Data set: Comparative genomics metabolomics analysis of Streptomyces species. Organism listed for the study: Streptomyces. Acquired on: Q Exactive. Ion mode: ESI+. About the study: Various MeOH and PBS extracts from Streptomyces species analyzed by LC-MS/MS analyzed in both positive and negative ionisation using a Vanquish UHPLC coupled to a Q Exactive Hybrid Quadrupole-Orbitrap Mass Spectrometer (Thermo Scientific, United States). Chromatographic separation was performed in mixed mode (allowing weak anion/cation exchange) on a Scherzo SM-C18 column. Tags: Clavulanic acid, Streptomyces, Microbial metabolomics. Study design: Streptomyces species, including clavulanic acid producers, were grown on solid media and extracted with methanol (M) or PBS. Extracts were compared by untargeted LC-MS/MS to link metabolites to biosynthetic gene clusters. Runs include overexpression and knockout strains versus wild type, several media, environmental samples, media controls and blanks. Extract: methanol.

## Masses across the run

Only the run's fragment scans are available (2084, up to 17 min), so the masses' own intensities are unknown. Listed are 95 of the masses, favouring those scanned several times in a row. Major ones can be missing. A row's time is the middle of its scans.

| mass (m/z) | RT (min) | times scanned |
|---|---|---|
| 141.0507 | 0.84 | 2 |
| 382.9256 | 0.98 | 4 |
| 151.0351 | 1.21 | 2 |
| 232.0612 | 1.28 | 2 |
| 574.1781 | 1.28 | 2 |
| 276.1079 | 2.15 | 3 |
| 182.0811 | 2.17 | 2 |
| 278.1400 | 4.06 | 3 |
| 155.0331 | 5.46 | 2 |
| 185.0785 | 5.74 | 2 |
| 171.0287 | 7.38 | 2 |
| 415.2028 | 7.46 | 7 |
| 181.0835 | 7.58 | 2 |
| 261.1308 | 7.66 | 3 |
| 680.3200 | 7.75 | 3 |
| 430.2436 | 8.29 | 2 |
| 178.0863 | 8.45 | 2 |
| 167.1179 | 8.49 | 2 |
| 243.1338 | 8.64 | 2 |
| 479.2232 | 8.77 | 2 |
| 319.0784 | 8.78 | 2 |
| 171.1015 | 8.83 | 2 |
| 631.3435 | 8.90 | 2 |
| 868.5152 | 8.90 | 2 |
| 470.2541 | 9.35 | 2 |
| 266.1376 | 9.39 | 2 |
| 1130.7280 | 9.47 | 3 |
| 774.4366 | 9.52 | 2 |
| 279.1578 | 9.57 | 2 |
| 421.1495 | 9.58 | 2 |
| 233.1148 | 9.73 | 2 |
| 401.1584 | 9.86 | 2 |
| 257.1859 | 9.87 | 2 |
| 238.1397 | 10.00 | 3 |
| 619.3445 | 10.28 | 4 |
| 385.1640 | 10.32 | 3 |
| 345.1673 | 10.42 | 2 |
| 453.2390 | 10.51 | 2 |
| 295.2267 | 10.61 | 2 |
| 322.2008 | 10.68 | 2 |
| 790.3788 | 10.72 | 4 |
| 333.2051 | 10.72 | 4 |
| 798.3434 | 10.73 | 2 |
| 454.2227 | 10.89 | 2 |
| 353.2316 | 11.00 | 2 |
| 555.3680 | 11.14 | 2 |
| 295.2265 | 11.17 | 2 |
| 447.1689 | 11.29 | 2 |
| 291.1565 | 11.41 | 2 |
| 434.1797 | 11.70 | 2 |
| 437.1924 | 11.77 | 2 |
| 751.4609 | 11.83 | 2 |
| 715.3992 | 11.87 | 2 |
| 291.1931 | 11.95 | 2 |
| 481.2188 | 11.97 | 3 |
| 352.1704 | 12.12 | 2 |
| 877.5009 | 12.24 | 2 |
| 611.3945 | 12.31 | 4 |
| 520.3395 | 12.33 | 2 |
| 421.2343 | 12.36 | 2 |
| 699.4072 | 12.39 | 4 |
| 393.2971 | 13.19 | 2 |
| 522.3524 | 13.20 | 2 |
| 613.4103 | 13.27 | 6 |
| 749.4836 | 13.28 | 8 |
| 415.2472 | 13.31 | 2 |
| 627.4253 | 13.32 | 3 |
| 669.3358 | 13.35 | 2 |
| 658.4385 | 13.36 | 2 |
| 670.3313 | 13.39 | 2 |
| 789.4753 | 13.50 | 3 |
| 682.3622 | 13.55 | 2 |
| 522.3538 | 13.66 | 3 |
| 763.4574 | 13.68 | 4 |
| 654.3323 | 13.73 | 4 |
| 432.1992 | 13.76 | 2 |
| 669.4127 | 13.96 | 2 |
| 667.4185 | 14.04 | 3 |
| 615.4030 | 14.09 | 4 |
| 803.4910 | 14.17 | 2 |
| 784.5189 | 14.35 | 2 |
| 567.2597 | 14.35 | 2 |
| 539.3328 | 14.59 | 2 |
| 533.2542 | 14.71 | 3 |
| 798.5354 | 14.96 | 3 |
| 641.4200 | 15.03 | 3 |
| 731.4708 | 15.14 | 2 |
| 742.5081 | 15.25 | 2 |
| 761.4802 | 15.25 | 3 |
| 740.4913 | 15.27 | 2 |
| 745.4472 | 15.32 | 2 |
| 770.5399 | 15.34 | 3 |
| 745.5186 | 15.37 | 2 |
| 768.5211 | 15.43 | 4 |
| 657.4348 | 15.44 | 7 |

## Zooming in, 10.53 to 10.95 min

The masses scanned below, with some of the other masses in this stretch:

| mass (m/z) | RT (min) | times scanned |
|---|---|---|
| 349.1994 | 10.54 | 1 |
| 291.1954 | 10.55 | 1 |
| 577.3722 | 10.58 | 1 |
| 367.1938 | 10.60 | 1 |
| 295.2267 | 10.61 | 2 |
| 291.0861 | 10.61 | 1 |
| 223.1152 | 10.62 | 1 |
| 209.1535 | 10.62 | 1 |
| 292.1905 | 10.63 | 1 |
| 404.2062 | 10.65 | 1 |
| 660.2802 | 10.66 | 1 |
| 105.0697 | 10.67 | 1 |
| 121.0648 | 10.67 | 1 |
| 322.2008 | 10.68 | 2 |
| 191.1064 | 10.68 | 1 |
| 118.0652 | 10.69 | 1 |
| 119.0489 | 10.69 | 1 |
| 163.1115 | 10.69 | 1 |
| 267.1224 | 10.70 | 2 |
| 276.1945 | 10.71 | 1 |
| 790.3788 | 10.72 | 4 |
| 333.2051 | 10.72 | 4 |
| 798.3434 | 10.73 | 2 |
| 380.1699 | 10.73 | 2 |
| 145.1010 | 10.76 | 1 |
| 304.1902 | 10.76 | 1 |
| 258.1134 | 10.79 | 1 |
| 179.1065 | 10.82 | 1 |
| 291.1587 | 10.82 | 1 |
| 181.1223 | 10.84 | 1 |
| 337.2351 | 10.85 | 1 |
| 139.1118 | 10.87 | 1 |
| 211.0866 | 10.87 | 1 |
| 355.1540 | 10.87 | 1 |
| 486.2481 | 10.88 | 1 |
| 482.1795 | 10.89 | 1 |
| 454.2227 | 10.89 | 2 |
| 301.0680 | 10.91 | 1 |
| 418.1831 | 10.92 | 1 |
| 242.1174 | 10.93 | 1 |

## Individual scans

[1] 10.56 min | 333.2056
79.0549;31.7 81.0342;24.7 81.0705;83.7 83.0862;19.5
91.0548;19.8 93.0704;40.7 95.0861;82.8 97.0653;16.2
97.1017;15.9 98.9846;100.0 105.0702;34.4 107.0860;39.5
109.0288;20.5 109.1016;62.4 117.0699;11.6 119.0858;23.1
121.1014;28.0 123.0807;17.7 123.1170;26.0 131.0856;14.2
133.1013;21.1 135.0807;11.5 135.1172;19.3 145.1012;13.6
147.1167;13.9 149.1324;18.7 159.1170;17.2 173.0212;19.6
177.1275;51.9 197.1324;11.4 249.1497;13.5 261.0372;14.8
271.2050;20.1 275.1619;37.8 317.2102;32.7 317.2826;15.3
Small ions: 159.1170 C12H15+, 149.1324 C11H17+, 145.1012 C11H13+, 135.1172 C10H15+, 135.0807 C9H11O+, 133.1013 C10H13+, 131.0856 C10H11+, 123.1170 C9H15+, 123.0807 C8H11O+, 121.1014 C9H13+, 119.0858 C9H11+, 117.0699 C9H9+, 109.1016 C8H13+, 109.0288 C6H5O2+, 107.0860 C8H11+, 105.0702 C8H9+, 97.1017 C7H13+, 97.0653 C6H9O+, 95.0861 C7H11+, 93.0704 C7H9+, 91.0548 C7H7+, 83.0862 C6H11+, 81.0705 C6H9+, 81.0342 C5H5O+, 79.0549 C6H7+. Often a marker: 91.0548 (benzyl or tropylium); isomers are possible.

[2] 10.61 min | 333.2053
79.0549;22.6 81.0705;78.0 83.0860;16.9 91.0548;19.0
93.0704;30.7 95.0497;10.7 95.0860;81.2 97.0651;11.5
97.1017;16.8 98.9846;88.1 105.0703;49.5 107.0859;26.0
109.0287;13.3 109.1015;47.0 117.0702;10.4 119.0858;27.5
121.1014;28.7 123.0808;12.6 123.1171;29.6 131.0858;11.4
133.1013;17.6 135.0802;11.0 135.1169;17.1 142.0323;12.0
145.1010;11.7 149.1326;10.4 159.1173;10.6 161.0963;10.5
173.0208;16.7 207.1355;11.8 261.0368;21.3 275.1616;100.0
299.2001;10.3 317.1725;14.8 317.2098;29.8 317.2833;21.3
Tentative composition C20H29O4+. Estimated probability 0.89.
Peak formulas, by exact mass:
m/z 79.0549 C6H7+
m/z 81.0705 C6H9+
m/z 83.0860 C6H11+
m/z 91.0548 C7H7+
m/z 93.0704 C7H9+
m/z 95.0497 C6H7O+
m/z 95.0860 C7H11+
m/z 97.0651 C6H9O+
m/z 97.1017 C7H13+
m/z 105.0703 C8H9+
m/z 107.0859 C8H11+
m/z 109.0287 C6H5O2+
m/z 109.1015 C8H13+
m/z 117.0702 C9H9+
m/z 119.0858 C9H11+
m/z 121.1014 C9H13+
m/z 123.0808 C8H11O+
m/z 123.1171 C9H15+
m/z 131.0858 C10H11+
m/z 133.1013 C10H13+
m/z 135.0802 C9H11O+
m/z 135.1169 C10H15+
m/z 145.1010 C11H13+
m/z 149.1326 C11H17+
m/z 159.1173 C12H15+
m/z 161.0963 C11H13O+

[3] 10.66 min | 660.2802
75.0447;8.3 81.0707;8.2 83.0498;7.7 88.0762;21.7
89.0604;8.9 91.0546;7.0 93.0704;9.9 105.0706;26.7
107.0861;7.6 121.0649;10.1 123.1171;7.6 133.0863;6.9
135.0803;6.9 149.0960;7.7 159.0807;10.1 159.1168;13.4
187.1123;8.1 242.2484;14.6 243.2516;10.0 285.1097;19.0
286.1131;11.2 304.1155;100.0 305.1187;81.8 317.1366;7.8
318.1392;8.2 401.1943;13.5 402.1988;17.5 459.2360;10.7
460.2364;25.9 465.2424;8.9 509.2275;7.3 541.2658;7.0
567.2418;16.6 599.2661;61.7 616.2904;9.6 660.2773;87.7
Small ions: 159.1168 C12H15+, 149.0960 C10H13O+, 133.0863 C6H13O3+, 123.1171 C9H15+, 121.0649 C8H9O+, 107.0861 C8H11+, 105.0706 C8H9+, 93.0704 C7H9+, 91.0546 C7H7+, 89.0604 C4H9O2+, 88.0762 C4H10NO+, 83.0498 C5H7O+, 75.0447 C3H7O2+.

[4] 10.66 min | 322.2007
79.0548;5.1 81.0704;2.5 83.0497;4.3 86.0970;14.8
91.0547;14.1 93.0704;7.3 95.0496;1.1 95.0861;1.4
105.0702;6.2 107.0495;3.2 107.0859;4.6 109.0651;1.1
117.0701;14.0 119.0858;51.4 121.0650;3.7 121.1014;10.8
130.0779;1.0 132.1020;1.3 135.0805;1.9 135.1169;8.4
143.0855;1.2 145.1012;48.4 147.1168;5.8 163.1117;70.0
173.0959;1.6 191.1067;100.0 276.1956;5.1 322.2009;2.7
[M+H]+ of C18H27NO4; probably CFA-L-isoleucine, CCC1C=C(C(=O)NC(C(=O)O)C(C)CC)C2CCC(=O)C2C1 or a near isomer. Estimated probability 0.71. Class: Carboxylic acids and derivatives.
Peak formulas, by exact mass:
m/z 79.0548 C6H7+
m/z 83.0497 C5H7O+
m/z 86.0970 C5H12N+
m/z 91.0547 C7H7+
m/z 93.0704 C7H9+
m/z 105.0702 C8H9+
m/z 107.0859 C8H11+
m/z 117.0701 C9H9+
m/z 119.0858 C9H11+
m/z 121.1014 C9H13+
m/z 135.1169 C10H15+
m/z 145.1012 C11H13+
m/z 147.1168 C11H15+
m/z 163.1117 C11H15O+
m/z 191.1067 C12H15O2+
m/z 276.1956 C17H26NO2+
m/z 322.2009 C18H28NO4+ (precursor)
Ranked candidates for C18H27NO4 [M+H]+:
44% CFA-L-isoleucine, CCC1C=C(C(=O)NC(C(=O)O)C(C)CC)C2CCC(=O)C2C1
56% other

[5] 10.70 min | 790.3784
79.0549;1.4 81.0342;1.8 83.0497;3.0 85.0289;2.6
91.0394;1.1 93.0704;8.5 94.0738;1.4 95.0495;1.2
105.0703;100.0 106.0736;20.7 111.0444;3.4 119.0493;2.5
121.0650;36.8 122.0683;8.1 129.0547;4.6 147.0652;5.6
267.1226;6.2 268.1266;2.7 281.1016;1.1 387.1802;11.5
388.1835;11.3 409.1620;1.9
Ion C44H56NO12+, likely [2M+NH4]+ of C22H26O6; structure open. This ion alone may not settle the call. Estimated probability 0.75.
Peak formulas, by exact mass:
m/z 93.0704 C7H9+
m/z 105.0703 C8H9+
m/z 121.0650 C8H9O+
m/z 129.0547 C6H9O3+
m/z 147.0652 C6H11O4+
m/z 267.1226 C14H19O5+
m/z 387.1802 C22H27O6+

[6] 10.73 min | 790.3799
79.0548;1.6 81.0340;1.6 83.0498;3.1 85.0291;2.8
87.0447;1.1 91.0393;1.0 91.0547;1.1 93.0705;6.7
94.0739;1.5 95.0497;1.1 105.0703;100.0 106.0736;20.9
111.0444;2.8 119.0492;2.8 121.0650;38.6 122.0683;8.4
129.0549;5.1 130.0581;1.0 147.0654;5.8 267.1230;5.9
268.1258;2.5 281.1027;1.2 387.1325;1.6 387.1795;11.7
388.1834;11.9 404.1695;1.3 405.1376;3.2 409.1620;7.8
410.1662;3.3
Ion C44H56NO12+, likely [2M+NH4]+ of C22H26O6; structure open. This ion alone may not settle the call. Estimated probability 0.71.
Peak formulas, by exact mass:
m/z 93.0705 C7H9+
m/z 105.0703 C8H9+
m/z 121.0650 C8H9O+
m/z 129.0549 C6H9O3+
m/z 147.0654 C6H11O4+
m/z 267.1230 C14H19O5+

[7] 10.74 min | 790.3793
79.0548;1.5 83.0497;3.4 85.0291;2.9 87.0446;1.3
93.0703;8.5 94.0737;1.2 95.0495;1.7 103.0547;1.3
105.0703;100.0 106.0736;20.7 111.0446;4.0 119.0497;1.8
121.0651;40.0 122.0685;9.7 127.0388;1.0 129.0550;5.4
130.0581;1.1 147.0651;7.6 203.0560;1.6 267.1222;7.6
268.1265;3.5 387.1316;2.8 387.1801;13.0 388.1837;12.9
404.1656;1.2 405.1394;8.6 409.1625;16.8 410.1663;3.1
Tentative composition C44H56NO12+. This ion alone may not settle the call. Estimated probability 0.72.
Peak formulas, by exact mass:
m/z 93.0703 C7H9+
m/z 105.0703 C8H9+
m/z 121.0651 C8H9O+
m/z 129.0550 C6H9O3+
m/z 147.0651 C6H11O4+
m/z 387.1801 C22H27O6+
m/z 388.1837 C29H24O+•
m/z 405.1394 C17H25O11+

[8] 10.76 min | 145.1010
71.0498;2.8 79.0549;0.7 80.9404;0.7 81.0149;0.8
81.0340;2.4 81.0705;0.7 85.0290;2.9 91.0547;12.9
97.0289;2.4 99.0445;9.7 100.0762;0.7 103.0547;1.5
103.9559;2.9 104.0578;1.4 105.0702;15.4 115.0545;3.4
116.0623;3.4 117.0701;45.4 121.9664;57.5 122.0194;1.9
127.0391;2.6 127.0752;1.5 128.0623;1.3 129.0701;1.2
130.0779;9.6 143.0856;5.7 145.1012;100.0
The ion is C11H13+. Estimated probability 1.00.
Peak formulas, by exact mass:
m/z 91.0547 C7H7+
m/z 105.0702 C8H9+
m/z 115.0545 C9H7+
m/z 117.0701 C9H9+
m/z 130.0779 C10H10+•
m/z 145.1012 C11H13+ (precursor)

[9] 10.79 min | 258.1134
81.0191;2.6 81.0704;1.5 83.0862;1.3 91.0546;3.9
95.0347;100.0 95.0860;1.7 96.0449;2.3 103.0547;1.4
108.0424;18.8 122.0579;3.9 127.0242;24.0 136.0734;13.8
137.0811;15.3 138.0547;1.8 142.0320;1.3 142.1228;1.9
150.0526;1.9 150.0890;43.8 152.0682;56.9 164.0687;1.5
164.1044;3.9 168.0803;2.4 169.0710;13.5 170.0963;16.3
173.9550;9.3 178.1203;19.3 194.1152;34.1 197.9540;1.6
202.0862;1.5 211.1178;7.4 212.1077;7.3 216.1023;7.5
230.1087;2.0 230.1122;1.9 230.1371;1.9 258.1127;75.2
Candidate ion formulas, none certain: C10H21NNaO3S+, score 0.12. Small ions: 137.0811 C5H13O4+.

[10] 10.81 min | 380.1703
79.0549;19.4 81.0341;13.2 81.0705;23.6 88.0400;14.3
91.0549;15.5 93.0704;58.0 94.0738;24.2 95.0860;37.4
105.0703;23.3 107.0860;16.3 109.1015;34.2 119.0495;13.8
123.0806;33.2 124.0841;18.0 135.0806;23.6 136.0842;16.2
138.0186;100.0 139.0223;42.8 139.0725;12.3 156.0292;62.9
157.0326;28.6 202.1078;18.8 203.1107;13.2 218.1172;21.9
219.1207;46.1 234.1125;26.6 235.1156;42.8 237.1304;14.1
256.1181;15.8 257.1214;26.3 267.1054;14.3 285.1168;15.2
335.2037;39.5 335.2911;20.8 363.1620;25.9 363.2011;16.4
Ion C19H26NO7+, likely [M+H]+ of C19H25NO7; structure open. Estimated probability 0.77.
Peak formulas, by exact mass:
m/z 79.0549 C6H7+
m/z 81.0341 C5H5O+
m/z 81.0705 C6H9+
m/z 88.0400 C3H6NO2+
m/z 91.0549 C7H7+
m/z 93.0704 C7H9+
m/z 95.0860 C7H11+
m/z 105.0703 C8H9+
m/z 107.0860 C8H11+
m/z 109.1015 C8H13+
m/z 119.0495 C8H7O+
m/z 123.0806 C8H11O+
m/z 135.0806 C9H11O+
m/z 138.0186 C6H4NO3+
m/z 156.0292 C6H6NO4+
m/z 202.1078 C9H16NO4+
m/z 218.1172 C13H16NO2+
m/z 234.1125 C13H16NO3+
m/z 256.1181 C12H18NO5+

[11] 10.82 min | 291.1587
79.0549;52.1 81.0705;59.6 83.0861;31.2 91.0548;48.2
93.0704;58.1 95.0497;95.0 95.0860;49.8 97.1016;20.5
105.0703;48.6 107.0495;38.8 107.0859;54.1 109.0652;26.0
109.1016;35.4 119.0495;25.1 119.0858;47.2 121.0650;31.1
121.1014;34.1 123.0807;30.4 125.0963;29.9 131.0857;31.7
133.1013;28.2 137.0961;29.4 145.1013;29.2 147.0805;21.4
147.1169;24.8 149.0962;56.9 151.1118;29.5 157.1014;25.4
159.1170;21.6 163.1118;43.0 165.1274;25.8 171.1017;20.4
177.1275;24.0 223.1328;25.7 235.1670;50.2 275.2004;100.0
Ion C17H23O4+, likely [M+H]+ of C17H22O4; structure open. This scan alone may not settle the call. Estimated probability 0.74.
Peak formulas, by exact mass:
m/z 79.0549 C6H7+
m/z 81.0705 C6H9+
m/z 83.0861 C6H11+
m/z 91.0548 C7H7+
m/z 93.0704 C7H9+
m/z 95.0497 C6H7O+
m/z 95.0860 C7H11+
m/z 97.1016 C7H13+
m/z 105.0703 C8H9+
m/z 107.0495 C7H7O+
m/z 107.0859 C8H11+
m/z 109.0652 C7H9O+
m/z 109.1016 C8H13+
m/z 119.0495 C8H7O+
m/z 119.0858 C9H11+
m/z 121.0650 C8H9O+
m/z 121.1014 C9H13+
m/z 123.0807 C8H11O+
m/z 125.0963 C8H13O+
m/z 131.0857 C10H11+
m/z 133.1013 C10H13+
m/z 137.0961 C9H13O+
m/z 145.1013 C11H13+
m/z 147.0805 C10H11O+
m/z 147.1169 C11H15+
m/z 149.0962 C10H13O+
m/z 151.1118 C10H15O+
m/z 157.1014 C12H13+
m/z 159.1170 C12H15+
m/z 163.1118 C11H15O+
m/z 165.1274 C11H17O+
m/z 171.1017 C9H15O3+
m/z 177.1275 C12H17O+
m/z 223.1328 C13H19O3+

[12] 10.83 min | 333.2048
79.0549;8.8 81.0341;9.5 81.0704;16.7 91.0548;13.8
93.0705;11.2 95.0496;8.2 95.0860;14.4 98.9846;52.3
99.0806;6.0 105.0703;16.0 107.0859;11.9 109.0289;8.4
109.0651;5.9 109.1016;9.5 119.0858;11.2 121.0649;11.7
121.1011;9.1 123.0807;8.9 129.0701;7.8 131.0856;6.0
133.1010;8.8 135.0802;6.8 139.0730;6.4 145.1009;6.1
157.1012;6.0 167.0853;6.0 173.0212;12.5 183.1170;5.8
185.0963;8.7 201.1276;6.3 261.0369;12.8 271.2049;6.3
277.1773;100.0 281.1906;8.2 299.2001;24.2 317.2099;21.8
Tentative composition C20H29O4+.

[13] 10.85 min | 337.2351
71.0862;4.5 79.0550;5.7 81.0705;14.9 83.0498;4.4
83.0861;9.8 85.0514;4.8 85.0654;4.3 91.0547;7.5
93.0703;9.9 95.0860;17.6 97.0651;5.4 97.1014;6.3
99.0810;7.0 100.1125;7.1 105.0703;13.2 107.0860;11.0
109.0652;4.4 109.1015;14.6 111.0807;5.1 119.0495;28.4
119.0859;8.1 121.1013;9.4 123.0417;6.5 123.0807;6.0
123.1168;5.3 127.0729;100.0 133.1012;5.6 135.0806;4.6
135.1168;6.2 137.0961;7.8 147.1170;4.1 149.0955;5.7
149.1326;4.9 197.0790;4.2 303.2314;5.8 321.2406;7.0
Tentative composition C18H34NaO4+. This spectrum alone may not be enough to confirm it. Estimated probability 0.59.
Peak formulas, by exact mass:
m/z 71.0862 C5H11+
m/z 79.0550 C6H7+
m/z 81.0705 C6H9+
m/z 83.0498 C5H7O+
m/z 83.0861 C6H11+
m/z 85.0654 C5H9O+
m/z 91.0547 C7H7+
m/z 93.0703 C7H9+
m/z 95.0860 C7H11+
m/z 97.0651 C6H9O+
m/z 97.1014 C7H13+
m/z 99.0810 C6H11O+
m/z 105.0703 C8H9+
m/z 107.0860 C8H11+
m/z 109.0652 C7H9O+
m/z 109.1015 C8H13+
m/z 111.0807 C7H11O+
m/z 119.0495 C8H7O+
m/z 119.0859 C9H11+
m/z 121.1013 C9H13+
m/z 123.0417 C5H8NaO2+
m/z 123.0807 C8H11O+
m/z 123.1168 C9H15+
m/z 127.0729 C5H12NaO2+
m/z 133.1012 C10H13+
m/z 135.0806 C9H11O+
m/z 135.1168 C10H15+
m/z 137.0961 C9H13O+
m/z 147.1170 C11H15+
m/z 149.0955 C10H13O+
m/z 149.1326 C11H17+
m/z 197.0790 C8H14NaO4+

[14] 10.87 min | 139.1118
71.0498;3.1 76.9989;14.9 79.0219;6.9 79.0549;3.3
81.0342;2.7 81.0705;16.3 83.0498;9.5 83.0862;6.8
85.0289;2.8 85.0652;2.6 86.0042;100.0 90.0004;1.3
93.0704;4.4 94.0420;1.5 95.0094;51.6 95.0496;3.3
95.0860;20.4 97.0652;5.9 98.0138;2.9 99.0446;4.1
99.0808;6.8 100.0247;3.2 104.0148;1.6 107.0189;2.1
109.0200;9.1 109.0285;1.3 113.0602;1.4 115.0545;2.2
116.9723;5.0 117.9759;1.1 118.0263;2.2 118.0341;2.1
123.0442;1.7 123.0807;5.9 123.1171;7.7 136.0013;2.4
The ion is C9H15O+. Much of the strong signal is not assigned to this ion.

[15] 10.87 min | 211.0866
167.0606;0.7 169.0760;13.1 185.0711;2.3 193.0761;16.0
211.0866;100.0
[M+H]+ of C13H10N2O, probably 1-acetyl beta carboline, CC(=O)c1nccc2c1[nH]c1ccccc12. Estimated probability 0.74.
Peak formulas, by exact mass:
m/z 167.0606 C11H7N2+
m/z 169.0760 C11H9N2+
m/z 185.0711 C11H9N2O+
m/z 193.0761 C13H9N2+
m/z 211.0866 C13H11N2O+ (precursor)
Ranked candidates for C13H10N2O [M+H]+:
74% 1-acetyl beta carboline, CC(=O)c1nccc2c1[nH]c1ccccc12
5% 1-(9H-pyrido[3,4-b]indol-4-yl)ethanone, CC(=O)c1cncc2[nH]c3ccccc3c12
21% other

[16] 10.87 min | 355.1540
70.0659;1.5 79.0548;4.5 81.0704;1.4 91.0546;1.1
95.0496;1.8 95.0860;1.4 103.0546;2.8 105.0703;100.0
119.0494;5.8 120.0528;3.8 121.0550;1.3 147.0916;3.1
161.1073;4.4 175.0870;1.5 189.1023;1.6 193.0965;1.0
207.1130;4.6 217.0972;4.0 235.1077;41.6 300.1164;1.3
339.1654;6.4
Tentative composition C21H23O5+. This scan alone may not settle the call. Estimated probability 0.76.
Peak formulas, by exact mass:
m/z 79.0548 C6H7+
m/z 105.0703 C8H9+
m/z 119.0494 C8H7O+
Ranked candidates for C21H22O5 [M+H]+:
9% Cc1ccc(C(=O)OC2COC3COC(c4ccccc4)OC3C2)cc1
8% Cc1ccc(C2OCC3OC4OC(c5ccc(C)cc5)OC4C3O2)cc1 (in silico)
83% other

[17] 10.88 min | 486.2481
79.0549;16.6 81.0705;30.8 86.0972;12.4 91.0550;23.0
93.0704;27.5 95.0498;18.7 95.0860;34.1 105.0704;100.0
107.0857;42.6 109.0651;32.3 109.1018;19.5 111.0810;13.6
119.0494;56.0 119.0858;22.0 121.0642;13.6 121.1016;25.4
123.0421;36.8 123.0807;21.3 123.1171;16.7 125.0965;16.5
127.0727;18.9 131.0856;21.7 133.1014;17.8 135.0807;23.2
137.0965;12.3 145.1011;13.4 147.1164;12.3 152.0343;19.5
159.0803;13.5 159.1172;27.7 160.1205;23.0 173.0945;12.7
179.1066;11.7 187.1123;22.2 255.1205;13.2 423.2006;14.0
Candidate ion formulas, none certain: C27H36NO7+, score 0.63. Under C27H36NO7+: peaks explained: 187.1123 C13H15O+, 179.1066 C11H15O2+, 159.1172 C12H15+, 159.0803 C11H11O+, 152.0343 C7H6NO3+, 147.1164 C11H15+, 145.1011 C11H13+, 137.0965 C9H13O+, 135.0807 C9H11O+, 133.1014 C10H13+, 131.0856 C10H11+, 125.0965 C8H13O+, 123.1171 C9H15+, 123.0807 C8H11O+, 121.1016 C9H13+, 121.0642 C8H9O+, 119.0858 C9H11+, 119.0494 C8H7O+, 111.0810 C7H11O+, 109.1018 C8H13+, 109.0651 C7H9O+, 107.0857 C8H11+, 105.0704 C8H9+, 95.0860 C7H11+, 95.0498 C6H7O+, 93.0704 C7H9+, 91.0550 C7H7+, 81.0705 C6H9+, 79.0549 C6H7+.

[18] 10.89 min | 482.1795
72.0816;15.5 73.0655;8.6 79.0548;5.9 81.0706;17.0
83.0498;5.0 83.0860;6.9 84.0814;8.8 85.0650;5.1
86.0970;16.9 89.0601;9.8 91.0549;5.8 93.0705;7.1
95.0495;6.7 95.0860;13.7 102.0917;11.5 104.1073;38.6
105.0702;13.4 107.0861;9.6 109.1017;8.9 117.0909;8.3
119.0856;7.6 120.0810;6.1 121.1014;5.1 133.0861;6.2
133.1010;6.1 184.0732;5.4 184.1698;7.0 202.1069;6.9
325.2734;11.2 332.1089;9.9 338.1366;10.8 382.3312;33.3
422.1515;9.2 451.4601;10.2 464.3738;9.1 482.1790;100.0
Small ions: 133.1010 C10H13+, 133.0861 C6H13O3+, 121.1014 C9H13+, 120.0810 C8H10N+, 119.0856 C9H11+, 117.0909 C6H13O2+, 109.1017 C8H13+, 107.0861 C8H11+, 105.0702 C8H9+, 104.1073 C5H14NO+, 102.0917 C5H12NO+, 95.0860 C7H11+, 95.0495 C6H7O+, 93.0705 C7H9+, 91.0549 C7H7+, 89.0601 C4H9O2+, 86.0970 C5H12N+, 85.0650 C5H9O+, 84.0814 C5H10N+, 83.0860 C6H11+, 83.0498 C5H7O+, 81.0706 C6H9+, 79.0548 C6H7+, 73.0655 C4H9O+. Often a marker: 133.0861 (polyethylene glycol unit), 120.0810 (phenylalanine immonium), 104.1073 (choline); isomers are possible.

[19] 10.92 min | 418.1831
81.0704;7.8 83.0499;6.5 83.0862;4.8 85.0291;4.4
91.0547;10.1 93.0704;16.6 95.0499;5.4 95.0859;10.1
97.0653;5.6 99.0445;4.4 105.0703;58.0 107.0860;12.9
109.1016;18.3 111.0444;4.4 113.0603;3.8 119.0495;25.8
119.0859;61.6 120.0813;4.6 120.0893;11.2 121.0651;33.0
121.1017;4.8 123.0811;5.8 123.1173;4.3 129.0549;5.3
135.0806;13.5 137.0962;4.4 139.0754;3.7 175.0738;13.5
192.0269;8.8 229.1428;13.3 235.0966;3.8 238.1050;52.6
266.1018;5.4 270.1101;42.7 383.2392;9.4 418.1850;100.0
Ion C20H29NNaO7+, likely [M+Na]+ of C20H29NO7; structure open. This scan alone may not settle the call. Estimated probability 0.79.
Peak formulas, by exact mass:
m/z 81.0704 C6H9+
m/z 83.0499 C5H7O+
m/z 83.0862 C6H11+
m/z 85.0291 C4H5O2+
m/z 91.0547 C7H7+
m/z 93.0704 C7H9+
m/z 95.0499 C6H7O+
m/z 95.0859 C7H11+
m/z 97.0653 C6H9O+
m/z 99.0445 C5H7O2+
m/z 105.0703 C8H9+
m/z 107.0860 C8H11+
m/z 109.1016 C8H13+
m/z 111.0444 C6H7O2+
m/z 113.0603 C6H9O2+
m/z 119.0495 C8H7O+
m/z 119.0859 C9H11+
m/z 120.0813 C8H10N+
m/z 121.0651 C8H9O+
m/z 121.1017 C9H13+
m/z 123.0811 C8H11O+
m/z 123.1173 C9H15+
m/z 129.0549 C6H9O3+
m/z 135.0806 C9H11O+
m/z 137.0962 C9H13O+
m/z 139.0754 C8H11O2+
m/z 175.0738 C9H12NaO2+
m/z 192.0269 C7H7NNaO4+
m/z 235.0966 C13H15O4+
m/z 238.1050 C10H17NNaO4+
m/z 270.1101 C14H17NNaO3+
m/z 418.1850 C20H29NNaO7+ (precursor)

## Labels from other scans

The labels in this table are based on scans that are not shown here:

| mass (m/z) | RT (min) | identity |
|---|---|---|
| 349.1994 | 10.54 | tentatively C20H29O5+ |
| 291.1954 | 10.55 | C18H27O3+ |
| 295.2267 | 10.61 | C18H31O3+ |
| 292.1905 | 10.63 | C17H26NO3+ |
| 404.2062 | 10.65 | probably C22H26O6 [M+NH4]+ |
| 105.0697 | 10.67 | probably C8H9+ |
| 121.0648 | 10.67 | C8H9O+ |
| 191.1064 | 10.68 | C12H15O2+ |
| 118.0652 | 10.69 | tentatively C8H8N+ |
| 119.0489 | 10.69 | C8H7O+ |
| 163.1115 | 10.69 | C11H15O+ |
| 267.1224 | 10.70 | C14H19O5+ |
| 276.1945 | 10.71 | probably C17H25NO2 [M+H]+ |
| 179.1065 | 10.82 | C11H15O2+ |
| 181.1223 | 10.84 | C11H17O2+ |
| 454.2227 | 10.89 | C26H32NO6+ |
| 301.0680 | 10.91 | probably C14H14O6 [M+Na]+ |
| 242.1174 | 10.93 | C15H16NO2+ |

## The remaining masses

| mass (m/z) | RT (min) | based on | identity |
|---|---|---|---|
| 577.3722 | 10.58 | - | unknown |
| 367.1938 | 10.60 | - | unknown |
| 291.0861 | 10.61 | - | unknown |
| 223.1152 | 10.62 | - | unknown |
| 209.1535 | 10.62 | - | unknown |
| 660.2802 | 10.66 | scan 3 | unknown |
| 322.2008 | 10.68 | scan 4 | likely CFA-L-isoleucine or an isomer, C18H27NO4 [M+H]+ |
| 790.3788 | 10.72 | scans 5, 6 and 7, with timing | probably [2M+NH4]+ of the molecule that gives 404.2062 (C22H26O6) |
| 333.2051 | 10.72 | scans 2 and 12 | tentatively C20H29O4+ |
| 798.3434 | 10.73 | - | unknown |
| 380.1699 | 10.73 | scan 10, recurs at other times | probably C19H25NO7 [M+H]+ (perhaps background, or a peak's tail) |
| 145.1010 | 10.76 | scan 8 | C11H13+ |
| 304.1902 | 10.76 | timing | probably [M+H-H2O]+ of the molecule that gives 322.2008 (likely CFA-L-isoleucine or an isomer) |
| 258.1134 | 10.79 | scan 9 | unknown |
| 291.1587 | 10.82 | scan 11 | probably C17H22O4 [M+H]+ |
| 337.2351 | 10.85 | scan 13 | tentatively C18H34NaO4+ |
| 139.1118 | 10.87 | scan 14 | probably C9H15O+ (the spectrum may be mixed) |
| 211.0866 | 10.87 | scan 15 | likely 1-acetyl beta carboline, C13H10N2O [M+H]+ |
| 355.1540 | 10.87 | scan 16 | tentatively C21H23O5+ |
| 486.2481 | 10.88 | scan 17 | unknown |
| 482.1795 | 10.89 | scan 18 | unknown |
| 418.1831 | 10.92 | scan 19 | probably C20H29NO7 [M+Na]+ |

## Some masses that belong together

- At 10.65 min, 2 masses probably come from one molecule, C22H26O6: 404.2062 [M+NH4]+ and 790.3788 [2M+NH4]+.
- At 10.68 min, 2 masses probably come from one molecule, likely CFA-L-isoleucine or an isomer (C18H27NO4): 322.2008 [M+H]+ and 304.1902 [M+H-H2O]+.